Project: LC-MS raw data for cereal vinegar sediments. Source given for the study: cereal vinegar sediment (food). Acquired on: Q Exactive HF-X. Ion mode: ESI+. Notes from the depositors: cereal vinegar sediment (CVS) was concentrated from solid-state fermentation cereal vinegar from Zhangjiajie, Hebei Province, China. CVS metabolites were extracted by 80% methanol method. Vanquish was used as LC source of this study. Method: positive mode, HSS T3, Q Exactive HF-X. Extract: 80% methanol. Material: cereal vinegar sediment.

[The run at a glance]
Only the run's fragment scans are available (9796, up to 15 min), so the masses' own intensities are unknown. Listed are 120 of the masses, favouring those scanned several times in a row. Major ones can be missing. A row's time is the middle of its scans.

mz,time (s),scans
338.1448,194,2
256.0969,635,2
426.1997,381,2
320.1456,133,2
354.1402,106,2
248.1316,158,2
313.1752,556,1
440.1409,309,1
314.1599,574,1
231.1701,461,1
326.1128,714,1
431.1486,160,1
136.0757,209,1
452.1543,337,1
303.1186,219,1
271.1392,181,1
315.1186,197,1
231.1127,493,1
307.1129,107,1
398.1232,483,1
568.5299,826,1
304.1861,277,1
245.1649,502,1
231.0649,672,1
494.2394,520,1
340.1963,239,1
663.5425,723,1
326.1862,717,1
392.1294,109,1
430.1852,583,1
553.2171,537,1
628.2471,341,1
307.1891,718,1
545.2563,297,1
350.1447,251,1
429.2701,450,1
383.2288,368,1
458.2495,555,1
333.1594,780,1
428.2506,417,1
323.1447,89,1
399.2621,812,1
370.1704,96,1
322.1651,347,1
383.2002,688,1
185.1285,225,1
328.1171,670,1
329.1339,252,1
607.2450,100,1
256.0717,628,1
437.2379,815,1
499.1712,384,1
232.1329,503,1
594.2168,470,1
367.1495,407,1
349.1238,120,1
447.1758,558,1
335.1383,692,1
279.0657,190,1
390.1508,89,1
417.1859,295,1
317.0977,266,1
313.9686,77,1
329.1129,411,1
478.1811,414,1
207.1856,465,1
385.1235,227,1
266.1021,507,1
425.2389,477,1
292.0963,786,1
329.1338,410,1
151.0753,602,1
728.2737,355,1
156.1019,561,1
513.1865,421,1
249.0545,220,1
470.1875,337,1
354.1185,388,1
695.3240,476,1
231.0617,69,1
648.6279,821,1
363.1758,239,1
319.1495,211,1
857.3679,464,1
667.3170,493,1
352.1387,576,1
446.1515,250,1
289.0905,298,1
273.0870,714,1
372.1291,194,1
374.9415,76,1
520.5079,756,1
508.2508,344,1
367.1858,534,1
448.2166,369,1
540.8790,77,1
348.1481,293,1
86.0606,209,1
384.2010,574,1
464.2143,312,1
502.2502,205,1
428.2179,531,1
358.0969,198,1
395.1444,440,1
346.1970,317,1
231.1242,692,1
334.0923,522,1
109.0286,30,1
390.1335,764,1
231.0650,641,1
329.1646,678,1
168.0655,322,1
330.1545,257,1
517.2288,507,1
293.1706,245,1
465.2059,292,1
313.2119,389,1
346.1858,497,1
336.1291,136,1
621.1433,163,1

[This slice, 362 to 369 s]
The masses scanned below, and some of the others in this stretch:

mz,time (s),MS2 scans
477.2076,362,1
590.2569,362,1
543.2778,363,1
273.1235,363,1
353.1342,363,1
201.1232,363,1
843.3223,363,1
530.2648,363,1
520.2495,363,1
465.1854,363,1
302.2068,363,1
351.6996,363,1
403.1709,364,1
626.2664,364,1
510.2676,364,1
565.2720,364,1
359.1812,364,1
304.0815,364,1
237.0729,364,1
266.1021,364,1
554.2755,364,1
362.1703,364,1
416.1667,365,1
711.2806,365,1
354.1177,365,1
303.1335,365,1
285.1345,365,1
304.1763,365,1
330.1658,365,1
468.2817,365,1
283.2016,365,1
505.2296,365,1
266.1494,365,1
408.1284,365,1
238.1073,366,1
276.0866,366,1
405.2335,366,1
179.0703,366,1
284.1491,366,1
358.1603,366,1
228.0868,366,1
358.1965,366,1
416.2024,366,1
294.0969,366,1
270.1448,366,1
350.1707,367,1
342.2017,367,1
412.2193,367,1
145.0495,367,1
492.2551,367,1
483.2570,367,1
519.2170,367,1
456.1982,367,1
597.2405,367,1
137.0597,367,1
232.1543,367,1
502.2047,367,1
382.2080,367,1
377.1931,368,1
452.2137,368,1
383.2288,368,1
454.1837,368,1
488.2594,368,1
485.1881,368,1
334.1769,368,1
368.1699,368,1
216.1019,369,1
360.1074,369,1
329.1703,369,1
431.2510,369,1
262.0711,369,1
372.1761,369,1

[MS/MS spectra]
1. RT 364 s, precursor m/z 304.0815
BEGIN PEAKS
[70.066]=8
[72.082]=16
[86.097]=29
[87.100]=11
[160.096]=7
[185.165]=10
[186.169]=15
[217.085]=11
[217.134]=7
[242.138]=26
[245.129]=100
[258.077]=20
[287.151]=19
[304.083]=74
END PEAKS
Precursor loses CH2O2 to 258.077. By mass alone: 86.097 C5H12N+, 72.082 C4H10N+, 70.066 C4H8N+.

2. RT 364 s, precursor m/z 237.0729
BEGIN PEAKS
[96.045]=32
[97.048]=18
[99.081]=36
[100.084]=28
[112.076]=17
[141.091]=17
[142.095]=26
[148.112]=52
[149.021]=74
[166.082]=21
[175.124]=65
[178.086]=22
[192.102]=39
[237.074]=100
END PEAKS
By mass alone: 141.091 C8H13O2+, 99.081 C6H11O+.

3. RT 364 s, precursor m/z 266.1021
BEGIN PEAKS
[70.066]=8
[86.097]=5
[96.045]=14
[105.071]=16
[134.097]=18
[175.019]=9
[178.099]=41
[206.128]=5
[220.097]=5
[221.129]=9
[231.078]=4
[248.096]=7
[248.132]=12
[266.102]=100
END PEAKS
Best ion formula, uncertain: C13H16NO5+.
Peaks:
- 266.102 = C13H16NO5+ (precursor)
- 178.099 = C11H14O2+•
- 134.097 = C9H12N+
- 105.071 = C8H9+
- 96.045 = C5H6NO+
- 86.097 = C5H12N+
- 70.066 = C4H8N+

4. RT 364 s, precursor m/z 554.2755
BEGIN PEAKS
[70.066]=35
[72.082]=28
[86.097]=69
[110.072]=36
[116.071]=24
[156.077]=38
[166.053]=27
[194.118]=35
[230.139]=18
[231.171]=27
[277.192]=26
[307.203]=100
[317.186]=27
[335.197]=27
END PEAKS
By mass alone: 156.077 C6H10N3O2+, 116.071 C5H10NO2+, 110.072 C5H8N3+, 86.097 C5H12N+, 72.082 C4H10N+, 70.066 C4H8N+.

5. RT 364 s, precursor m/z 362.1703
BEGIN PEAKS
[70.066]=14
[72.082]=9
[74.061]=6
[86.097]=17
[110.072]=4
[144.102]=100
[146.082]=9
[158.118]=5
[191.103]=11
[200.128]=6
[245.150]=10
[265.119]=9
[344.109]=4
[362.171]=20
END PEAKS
By mass alone: 158.118 C8H16NO2+, 146.082 C6H12NO3+, 144.102 C7H14NO2+, 86.097 C5H12N+, 74.061 C3H8NO+, 72.082 C4H10N+, 70.066 C4H8N+. Tentative formulas, best first: C18H24N3O5+ 0.41.

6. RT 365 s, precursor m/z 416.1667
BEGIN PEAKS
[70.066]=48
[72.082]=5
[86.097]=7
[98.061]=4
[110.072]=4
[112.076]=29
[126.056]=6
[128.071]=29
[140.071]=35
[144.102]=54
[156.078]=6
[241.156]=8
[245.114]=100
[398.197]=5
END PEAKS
Best ion formula, uncertain: C17H26N3O9+.
Peaks:
- 245.114 = C10H17N2O5+
- 241.156 = C12H21N2O3+
- 156.078 = C6H10N3O2+
- 144.102 = C7H14NO2+
- 140.071 = C7H10NO2+
- 128.071 = C6H10NO2+
- 126.056 = C6H8NO2+
- 112.076 = C6H10NO+
- 110.072 = C5H8N3+
- 98.061 = C5H8NO+
- 86.097 = C5H12N+
- 72.082 = C4H10N+
- 70.066 = C4H8N+

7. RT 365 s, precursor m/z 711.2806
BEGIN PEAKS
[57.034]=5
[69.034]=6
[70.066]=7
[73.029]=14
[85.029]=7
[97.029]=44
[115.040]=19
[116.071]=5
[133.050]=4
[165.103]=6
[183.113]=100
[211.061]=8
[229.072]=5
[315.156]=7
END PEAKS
By mass alone: 165.103 C9H13N2O+, 116.071 C5H10NO2+, 115.040 C5H7O3+, 97.029 C5H5O2+, 85.029 C4H5O2+, 73.029 C3H5O2+, 70.066 C4H8N+, 69.034 C4H5O+. Tentative formulas, best first: C29H47N2O18+ 0.27.

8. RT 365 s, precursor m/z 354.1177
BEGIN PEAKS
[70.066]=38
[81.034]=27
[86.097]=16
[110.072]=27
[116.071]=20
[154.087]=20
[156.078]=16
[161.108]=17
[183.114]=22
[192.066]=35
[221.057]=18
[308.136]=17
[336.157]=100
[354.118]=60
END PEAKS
Composition C16H20NO8+; not identified further. A better scan would help confirm this.

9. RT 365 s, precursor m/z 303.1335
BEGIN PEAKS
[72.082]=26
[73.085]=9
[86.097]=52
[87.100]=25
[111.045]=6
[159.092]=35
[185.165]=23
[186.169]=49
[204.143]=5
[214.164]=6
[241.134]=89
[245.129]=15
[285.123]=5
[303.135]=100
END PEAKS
Best ion formula, uncertain: C16H19N2O4+.
Peaks:
- 303.135 = C16H19N2O4+ (precursor)
- 245.129 = C14H17N2O2+ (loss of C2H2O2)
- 241.134 = C15H17N2O+ (loss of CH2O3)
- 159.092 = C10H11N2+
- 111.045 = C6H7O2+
- 86.097 = C5H12N+
- 72.082 = C4H10N+

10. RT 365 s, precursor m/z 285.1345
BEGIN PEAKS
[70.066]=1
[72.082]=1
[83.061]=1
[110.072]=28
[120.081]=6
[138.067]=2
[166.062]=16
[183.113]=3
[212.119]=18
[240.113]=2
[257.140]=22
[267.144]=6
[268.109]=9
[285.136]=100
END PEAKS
Tentatively CYCLO(-HIS-PHE), O=C1NC(Cc2cnc[nH]2)C(=O)NC1Cc1ccccc1 or a related isomer (C15H16N4O2, [M+H]+).
Peaks:
- 285.136 = C15H17N4O2+ (precursor)
- 268.109 = C15H14N3O2+ (loss of NH3)
- 257.140 = C14H17N4O+ (loss of CO)
- 212.119 = C13H14N3+ (loss of C2H3NO2)
- 166.062 = C7H8N3O2+
- 138.067 = C6H8N3O+
- 120.081 = C8H10N+
- 110.072 = C5H8N3+
- 72.082 = C4H10N+
- 70.066 = C4H8N+

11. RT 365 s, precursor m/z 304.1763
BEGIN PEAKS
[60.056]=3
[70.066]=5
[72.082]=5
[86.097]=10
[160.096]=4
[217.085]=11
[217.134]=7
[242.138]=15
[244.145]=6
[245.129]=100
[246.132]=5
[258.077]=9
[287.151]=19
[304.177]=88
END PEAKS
Best ion formula, uncertain: C15H22N5O2+.
Peaks:
- 304.177 = C15H22N5O2+ (precursor)
- 287.151 = C15H19N4O2+ (loss of NH3)
- 245.129 = C14H17N2O2+ (loss of CH5N3)
- 244.145 = C14H18N3O+ (loss of CH4N2O)
- 217.134 = C13H17N2O+ (loss of C2H5N3O)
- 217.085 = C11H11N3O2+•
- 86.097 = C5H12N+
- 72.082 = C4H10N+
- 70.066 = C4H8N+

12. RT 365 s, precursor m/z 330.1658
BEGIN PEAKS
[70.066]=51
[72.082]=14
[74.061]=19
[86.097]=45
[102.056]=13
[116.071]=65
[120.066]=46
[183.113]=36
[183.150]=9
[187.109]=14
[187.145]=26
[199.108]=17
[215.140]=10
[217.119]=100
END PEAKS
Likely formula C14H23N3O6 ([M+H]+, ion C14H24N3O6+).
Peaks:
- 217.119 = C9H17N2O4+
- 215.140 = C10H19N2O3+
- 199.108 = C9H15N2O3+
- 187.145 = C9H19N2O2+
- 187.109 = C8H15N2O3+
- 183.150 = C10H19N2O+
- 183.113 = C9H15N2O2+
- 120.066 = C4H10NO3+
- 116.071 = C5H10NO2+
- 102.056 = C4H8NO2+
- 86.097 = C5H12N+
- 74.061 = C3H8NO+
- 72.082 = C4H10N+
- 70.066 = C4H8N+

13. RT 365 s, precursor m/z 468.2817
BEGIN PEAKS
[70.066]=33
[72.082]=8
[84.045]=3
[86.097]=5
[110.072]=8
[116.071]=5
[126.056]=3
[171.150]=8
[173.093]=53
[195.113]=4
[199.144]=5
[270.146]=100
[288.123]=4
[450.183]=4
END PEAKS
Likely formula C22H37N5O6 ([M+H]+, ion C22H38N5O6+). Likely class: Polypeptides.
Structure candidates for C22H37N5O6 [M+H]+, most likely first:
- CC(C)C(N)C(=O)NC(C(=O)N1CCCC1C(=O)N1CCCC1C(=O)NCC(=O)O)C(C)C (in silico) 0.20
- other 0.80
Peaks:
- 270.146 = C12H20N3O4+
- 199.144 = C10H19N2O2+
- 173.093 = C7H13N2O3+
- 171.150 = C9H19N2O+
- 116.071 = C5H10NO2+
- 110.072 = C5H8N3+
- 86.097 = C5H12N+
- 72.082 = C4H10N+
- 70.066 = C4H8N+

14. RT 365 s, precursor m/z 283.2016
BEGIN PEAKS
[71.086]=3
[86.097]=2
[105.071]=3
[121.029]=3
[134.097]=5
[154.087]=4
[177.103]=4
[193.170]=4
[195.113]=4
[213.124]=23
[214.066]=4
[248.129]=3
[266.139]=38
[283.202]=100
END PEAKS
Best ion formula, uncertain: C15H27N2O3+. This spectrum alone may not be enough to confirm it.

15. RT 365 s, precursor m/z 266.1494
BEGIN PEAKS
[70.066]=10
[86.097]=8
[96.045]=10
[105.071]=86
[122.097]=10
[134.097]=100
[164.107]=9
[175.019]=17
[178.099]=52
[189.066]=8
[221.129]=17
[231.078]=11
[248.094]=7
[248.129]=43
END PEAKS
Precursor loses CH3NO to 221.129. Tentative formulas, best first: C13H20N3O3+ 0.80. Under C13H20N3O3+: assigned ions: 221.129 C12H17N2O2+, 189.066 C10H9N2O2+, 164.107 C10H14NO+, 134.097 C9H12N+, 122.097 C8H12N+, 105.071 C8H9+, 96.045 C5H6NO+, 86.097 C5H12N+, 70.066 C4H8N+.

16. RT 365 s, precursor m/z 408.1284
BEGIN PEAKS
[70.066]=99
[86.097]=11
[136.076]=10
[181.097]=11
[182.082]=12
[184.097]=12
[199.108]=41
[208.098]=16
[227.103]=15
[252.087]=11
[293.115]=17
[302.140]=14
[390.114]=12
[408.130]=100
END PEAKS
By mass alone: 136.076 C8H10NO+, 86.097 C5H12N+, 70.066 C4H8N+.

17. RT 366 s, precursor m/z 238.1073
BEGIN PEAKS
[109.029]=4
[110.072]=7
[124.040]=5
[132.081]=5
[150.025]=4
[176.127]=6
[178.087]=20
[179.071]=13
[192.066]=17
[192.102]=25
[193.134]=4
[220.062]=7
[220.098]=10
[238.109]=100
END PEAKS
Composition C12H16NO4+; not identified further.
Peaks:
- 238.109 = C12H16NO4+ (precursor)
- 220.098 = C12H14NO3+ (loss of H2O)
- 192.102 = C11H14NO2+ (loss of CH2O2)
- 192.066 = C10H10NO3+ (loss of C2H6O)
- 179.071 = C10H11O3+ (loss of C2H5NO)
- 178.087 = C10H12NO2+ (loss of C2H4O2)
- 132.081 = C9H10N+
- 124.040 = C6H6NO2+
- 109.029 = C6H5O2+

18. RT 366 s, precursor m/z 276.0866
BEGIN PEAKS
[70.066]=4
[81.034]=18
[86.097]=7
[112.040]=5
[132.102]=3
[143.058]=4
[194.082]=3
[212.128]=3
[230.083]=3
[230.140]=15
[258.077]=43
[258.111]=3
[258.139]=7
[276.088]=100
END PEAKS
Likely formula C14H13NO5 ([M+H]+, ion C14H14NO5+).
Peaks:
- 276.088 = C14H14NO5+ (precursor)
- 258.077 = C14H12NO4+ (loss of H2O)
- 230.083 = C13H12NO3+ (loss of CH2O2)
- 194.082 = C10H12NO3+ (loss of C4H2O2)
- 112.040 = C5H6NO2+
- 81.034 = C5H5O+
- 70.066 = C4H8N+

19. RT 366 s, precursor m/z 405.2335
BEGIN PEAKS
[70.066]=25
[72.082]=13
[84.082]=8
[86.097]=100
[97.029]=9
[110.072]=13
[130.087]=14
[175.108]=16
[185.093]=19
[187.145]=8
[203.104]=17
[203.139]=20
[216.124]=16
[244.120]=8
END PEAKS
Best ion formula, uncertain: C17H33N4O7+.
Peaks:
- 244.120 = C11H18NO5+
- 216.124 = C10H18NO4+
- 203.139 = C9H19N2O3+
- 203.104 = C8H15N2O4+
- 187.145 = C9H19N2O2+
- 185.093 = C8H13N2O3+
- 175.108 = C7H15N2O3+
- 130.087 = C6H12NO2+
- 110.072 = C5H8N3+
- 97.029 = C5H5O2+
- 86.097 = C5H12N+
- 84.082 = C5H10N+
- 72.082 = C4H10N+
- 70.066 = C4H8N+

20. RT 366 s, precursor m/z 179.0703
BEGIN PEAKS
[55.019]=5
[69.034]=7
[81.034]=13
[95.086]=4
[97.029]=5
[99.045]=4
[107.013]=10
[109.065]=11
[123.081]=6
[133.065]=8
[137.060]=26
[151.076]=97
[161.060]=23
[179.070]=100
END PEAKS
Composition C10H11O3+; not identified further.
Peaks:
- 179.070 = C10H11O3+ (precursor)
- 161.060 = C10H9O2+ (loss of H2O)
- 151.076 = C9H11O2+ (loss of CO)
- 137.060 = C8H9O2+ (loss of C2H2O)
- 133.065 = C9H9O+ (loss of CH2O2)
- 123.081 = C8H11O+ (loss of C2O2)
- 109.065 = C7H9O+ (loss of C3H2O2)
- 99.045 = C5H7O2+ (loss of C5H4O)
- 97.029 = C5H5O2+ (loss of C5H6O)
- 95.086 = C7H11+ (loss of C3O3)
- 81.034 = C5H5O+ (loss of C5H6O2)
- 69.034 = C4H5O+
- 55.019 = C3H3O+

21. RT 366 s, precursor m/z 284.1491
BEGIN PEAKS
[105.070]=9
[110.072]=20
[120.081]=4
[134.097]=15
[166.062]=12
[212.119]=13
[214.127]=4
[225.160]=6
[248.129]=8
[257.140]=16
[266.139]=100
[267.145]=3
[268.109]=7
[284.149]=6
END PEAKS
Likely formula C14H21NO5 ([M+H]+, ion C14H22NO5+).
Peaks:
- 284.149 = C14H22NO5+ (precursor)
- 266.139 = C14H20NO4+ (loss of H2O)
- 257.140 = C13H21O5+ (loss of HCN)
- 248.129 = C14H18NO3+ (loss of 2 H2O)
- 134.097 = C9H12N+
- 120.081 = C8H10N+
- 105.070 = C8H9+

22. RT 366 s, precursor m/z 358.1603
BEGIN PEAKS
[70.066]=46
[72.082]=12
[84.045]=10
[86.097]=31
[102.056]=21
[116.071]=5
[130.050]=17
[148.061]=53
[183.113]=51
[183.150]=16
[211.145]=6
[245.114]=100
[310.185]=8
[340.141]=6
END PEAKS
By mass alone: 130.050 C5H8NO3+, 102.056 C4H8NO2+, 86.097 C5H12N+, 84.045 C4H6NO+, 72.082 C4H10N+, 70.066 C4H8N+. Tentative formulas, best first: C15H24N3O7+ 0.48.

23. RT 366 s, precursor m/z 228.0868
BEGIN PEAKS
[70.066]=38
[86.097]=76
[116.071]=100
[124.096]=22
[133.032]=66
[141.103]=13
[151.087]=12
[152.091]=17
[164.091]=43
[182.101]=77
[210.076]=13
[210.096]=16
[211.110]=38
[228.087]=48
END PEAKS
Best ion formula, uncertain: C10H14NO5+.

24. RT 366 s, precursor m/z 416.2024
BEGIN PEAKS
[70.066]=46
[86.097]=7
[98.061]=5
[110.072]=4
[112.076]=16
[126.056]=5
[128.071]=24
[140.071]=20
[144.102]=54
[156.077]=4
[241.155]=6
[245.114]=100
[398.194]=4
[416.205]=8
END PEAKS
Likely formula C18H29N3O8 ([M+H]+, ion C18H30N3O8+).
Peaks:
- 416.205 = C18H30N3O8+ (precursor)
- 398.194 = C18H28N3O7+ (loss of H2O)
- 245.114 = C10H17N2O5+
- 241.155 = C12H21N2O3+
- 156.077 = C6H10N3O2+
- 144.102 = C7H14NO2+
- 140.071 = C7H10NO2+
- 128.071 = C6H10NO2+
- 126.056 = C6H8NO2+
- 112.076 = C6H10NO+
- 98.061 = C5H8NO+
- 86.097 = C5H12N+
- 70.066 = C4H8N+

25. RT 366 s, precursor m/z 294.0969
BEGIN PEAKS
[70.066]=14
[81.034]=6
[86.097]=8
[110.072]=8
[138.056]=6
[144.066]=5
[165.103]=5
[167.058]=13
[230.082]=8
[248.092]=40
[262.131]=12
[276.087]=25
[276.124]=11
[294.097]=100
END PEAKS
Composition C14H16NO6+; not identified further.
Peaks:
- 294.097 = C14H16NO6+ (precursor)
- 276.087 = C14H14NO5+ (loss of H2O)
- 248.092 = C13H14NO4+ (loss of CH2O2)
- 230.082 = C13H12NO3+ (loss of CH2O2 + H2O)
- 167.058 = C8H9NO3+•
- 144.066 = C6H10NO3+
- 138.056 = C7H8NO2+
- 81.034 = C5H5O+
- 70.066 = C4H8N+

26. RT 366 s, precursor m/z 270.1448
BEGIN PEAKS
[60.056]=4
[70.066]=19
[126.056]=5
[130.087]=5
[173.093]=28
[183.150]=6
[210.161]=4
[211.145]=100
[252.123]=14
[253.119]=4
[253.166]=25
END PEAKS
Tentatively Pro-Pro-Gly, O=C(O)CNC(=O)C1CCCN1C(=O)C1CCCN1 or a related isomer (C12H19N3O4, [M+H]+).
Structure candidates for C12H19N3O4 [M+H]+, most likely first:
- Pro-Pro-Gly, O=C(O)CNC(=O)C1CCCN1C(=O)C1CCCN1 0.23
- other 0.77
Peaks:
- 253.119 = C12H17N2O4+ (loss of NH3)
- 211.145 = C11H19N2O2+ (loss of CHNO2)
- 183.150 = C10H19N2O+ (loss of C2HNO3)
- 173.093 = C7H13N2O3+ (loss of C5H7NO)
- 130.087 = C6H12NO2+
- 126.056 = C6H8NO2+
- 70.066 = C4H8N+

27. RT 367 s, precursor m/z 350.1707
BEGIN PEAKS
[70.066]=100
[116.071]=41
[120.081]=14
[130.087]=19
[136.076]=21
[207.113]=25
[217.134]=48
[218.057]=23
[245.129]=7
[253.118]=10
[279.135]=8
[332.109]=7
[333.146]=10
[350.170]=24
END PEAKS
Composition C17H24N3O5+; not identified further.
Peaks:
- 350.170 = C17H24N3O5+ (precursor)
- 333.146 = C17H21N2O5+ (loss of NH3)
- 279.135 = C14H19N2O4+ (loss of C3H5NO)
- 245.129 = C14H17N2O2+
- 218.057 = C10H8N3O3+
- 217.134 = C13H17N2O+
- 207.113 = C11H15N2O2+
- 136.076 = C8H10NO+
- 130.087 = C6H12NO2+
- 120.081 = C8H10N+
- 116.071 = C5H10NO2+
- 70.066 = C4H8N+

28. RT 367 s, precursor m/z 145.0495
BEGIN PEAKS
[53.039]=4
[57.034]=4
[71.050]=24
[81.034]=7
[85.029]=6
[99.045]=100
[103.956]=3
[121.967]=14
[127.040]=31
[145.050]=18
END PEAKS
Composition C6H9O4+; not identified further.
Peaks:
- 145.050 = C6H9O4+ (precursor)
- 127.040 = C6H7O3+ (loss of H2O)
- 99.045 = C5H7O2+ (loss of CH2O2)
- 85.029 = C4H5O2+ (loss of C2H4O2)
- 81.034 = C5H5O+ (loss of CH2O2 + H2O)
- 71.050 = C4H7O+ (loss of C2H2O3)
- 57.034 = C3H5O+ (loss of C3H4O3)

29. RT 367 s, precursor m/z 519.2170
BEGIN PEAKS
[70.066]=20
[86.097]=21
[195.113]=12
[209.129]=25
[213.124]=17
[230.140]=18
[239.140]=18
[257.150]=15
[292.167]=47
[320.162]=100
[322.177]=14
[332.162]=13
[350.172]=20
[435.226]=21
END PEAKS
Precursor loses C12H20O10 to 195.113. By mass alone: 86.097 C5H12N+, 70.066 C4H8N+.

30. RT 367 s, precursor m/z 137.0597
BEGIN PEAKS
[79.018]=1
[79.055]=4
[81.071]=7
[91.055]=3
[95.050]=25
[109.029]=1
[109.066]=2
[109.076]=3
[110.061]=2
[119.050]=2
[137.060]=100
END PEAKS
Composition C8H9O2+; not identified further.
Peaks:
- 137.060 = C8H9O2+ (precursor)
- 119.050 = C8H7O+ (loss of H2O)
- 109.066 = C7H9O+ (loss of CO)
- 109.029 = C6H5O2+ (loss of C2H4)
- 95.050 = C6H7O+ (loss of C2H2O)
- 91.055 = C7H7+ (loss of CH2O2)
- 81.071 = C6H9+ (loss of C2O2)
- 79.055 = C6H7+ (loss of C2H2O2)

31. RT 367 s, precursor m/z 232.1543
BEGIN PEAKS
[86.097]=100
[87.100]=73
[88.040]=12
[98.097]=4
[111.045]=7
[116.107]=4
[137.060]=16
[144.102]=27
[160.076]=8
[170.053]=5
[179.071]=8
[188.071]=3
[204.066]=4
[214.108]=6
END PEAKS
Composition C11H22NO4+; not identified further. Likely class: Carboxylic acids and derivatives.
Peaks:
- 144.102 = C7H14NO2+ (loss of C4H8O2)
- 137.060 = C8H9O2+
- 116.107 = C6H14NO+
- 111.045 = C6H7O2+
- 98.097 = C6H12N+
- 88.040 = C3H6NO2+
- 86.097 = C5H12N+

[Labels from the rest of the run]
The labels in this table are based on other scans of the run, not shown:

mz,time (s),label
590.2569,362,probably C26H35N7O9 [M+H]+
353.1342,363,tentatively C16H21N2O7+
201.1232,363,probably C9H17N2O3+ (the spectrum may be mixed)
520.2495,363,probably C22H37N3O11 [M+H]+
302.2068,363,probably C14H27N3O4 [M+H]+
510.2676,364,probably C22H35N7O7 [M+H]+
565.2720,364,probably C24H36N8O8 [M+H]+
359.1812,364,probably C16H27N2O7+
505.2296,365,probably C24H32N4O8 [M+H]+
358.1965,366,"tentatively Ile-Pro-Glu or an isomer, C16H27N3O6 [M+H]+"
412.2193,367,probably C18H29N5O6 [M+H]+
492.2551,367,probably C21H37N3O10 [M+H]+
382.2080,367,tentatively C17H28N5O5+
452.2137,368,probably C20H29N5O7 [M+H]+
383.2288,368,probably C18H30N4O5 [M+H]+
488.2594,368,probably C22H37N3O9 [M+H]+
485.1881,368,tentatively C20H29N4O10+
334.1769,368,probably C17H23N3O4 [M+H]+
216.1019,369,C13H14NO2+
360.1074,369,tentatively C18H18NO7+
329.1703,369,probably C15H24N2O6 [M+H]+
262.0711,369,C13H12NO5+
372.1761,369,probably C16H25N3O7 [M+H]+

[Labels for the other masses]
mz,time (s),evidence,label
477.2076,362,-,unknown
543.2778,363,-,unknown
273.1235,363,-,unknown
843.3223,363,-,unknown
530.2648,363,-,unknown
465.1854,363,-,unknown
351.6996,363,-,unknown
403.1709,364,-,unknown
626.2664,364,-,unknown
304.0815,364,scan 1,unknown
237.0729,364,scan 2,unknown
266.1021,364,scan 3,tentatively C13H16NO5+
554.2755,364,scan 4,unknown
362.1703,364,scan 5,unknown
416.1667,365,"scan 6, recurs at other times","tentatively C17H26N3O9+ (perhaps background, or a peak's tail)"
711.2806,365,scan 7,unknown
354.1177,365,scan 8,probably C16H20NO8+
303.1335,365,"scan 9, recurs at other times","tentatively C16H19N2O4+ (perhaps background, or a peak's tail)"
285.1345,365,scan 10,"tentatively CYCLO(-HIS-PHE) or an isomer, C15H16N4O2 [M+H]+"
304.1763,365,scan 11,tentatively C15H22N5O2+
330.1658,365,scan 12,probably C14H23N3O6 [M+H]+
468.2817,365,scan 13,probably C22H37N5O6 [M+H]+
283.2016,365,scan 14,tentatively C15H27N2O3+
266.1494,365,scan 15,unknown
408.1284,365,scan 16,unknown
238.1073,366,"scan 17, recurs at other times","C12H16NO4+ (perhaps background, or a peak's tail)"
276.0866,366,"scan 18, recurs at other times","probably C14H13NO5 [M+H]+ (perhaps background, or a peak's tail)"
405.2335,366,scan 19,tentatively C17H33N4O7+
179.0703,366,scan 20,C10H11O3+
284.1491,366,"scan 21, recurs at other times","probably C14H21NO5 [M+H]+ (perhaps background, or a peak's tail)"
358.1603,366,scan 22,unknown
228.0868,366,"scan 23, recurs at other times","tentatively C10H14NO5+ (perhaps background, or a peak's tail)"
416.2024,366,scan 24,probably C18H29N3O8 [M+H]+
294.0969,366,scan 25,C14H16NO6+
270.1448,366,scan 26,"tentatively Pro-Pro-Gly or an isomer, C12H19N3O4 [M+H]+"
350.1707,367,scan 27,C17H24N3O5+
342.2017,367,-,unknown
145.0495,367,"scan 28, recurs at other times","C6H9O4+ (perhaps background, or a peak's tail)"
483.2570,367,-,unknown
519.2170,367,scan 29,unknown
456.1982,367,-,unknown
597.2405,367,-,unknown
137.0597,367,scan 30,C8H9O2+
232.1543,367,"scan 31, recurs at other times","C11H22NO4+ (perhaps background, or a peak's tail)"
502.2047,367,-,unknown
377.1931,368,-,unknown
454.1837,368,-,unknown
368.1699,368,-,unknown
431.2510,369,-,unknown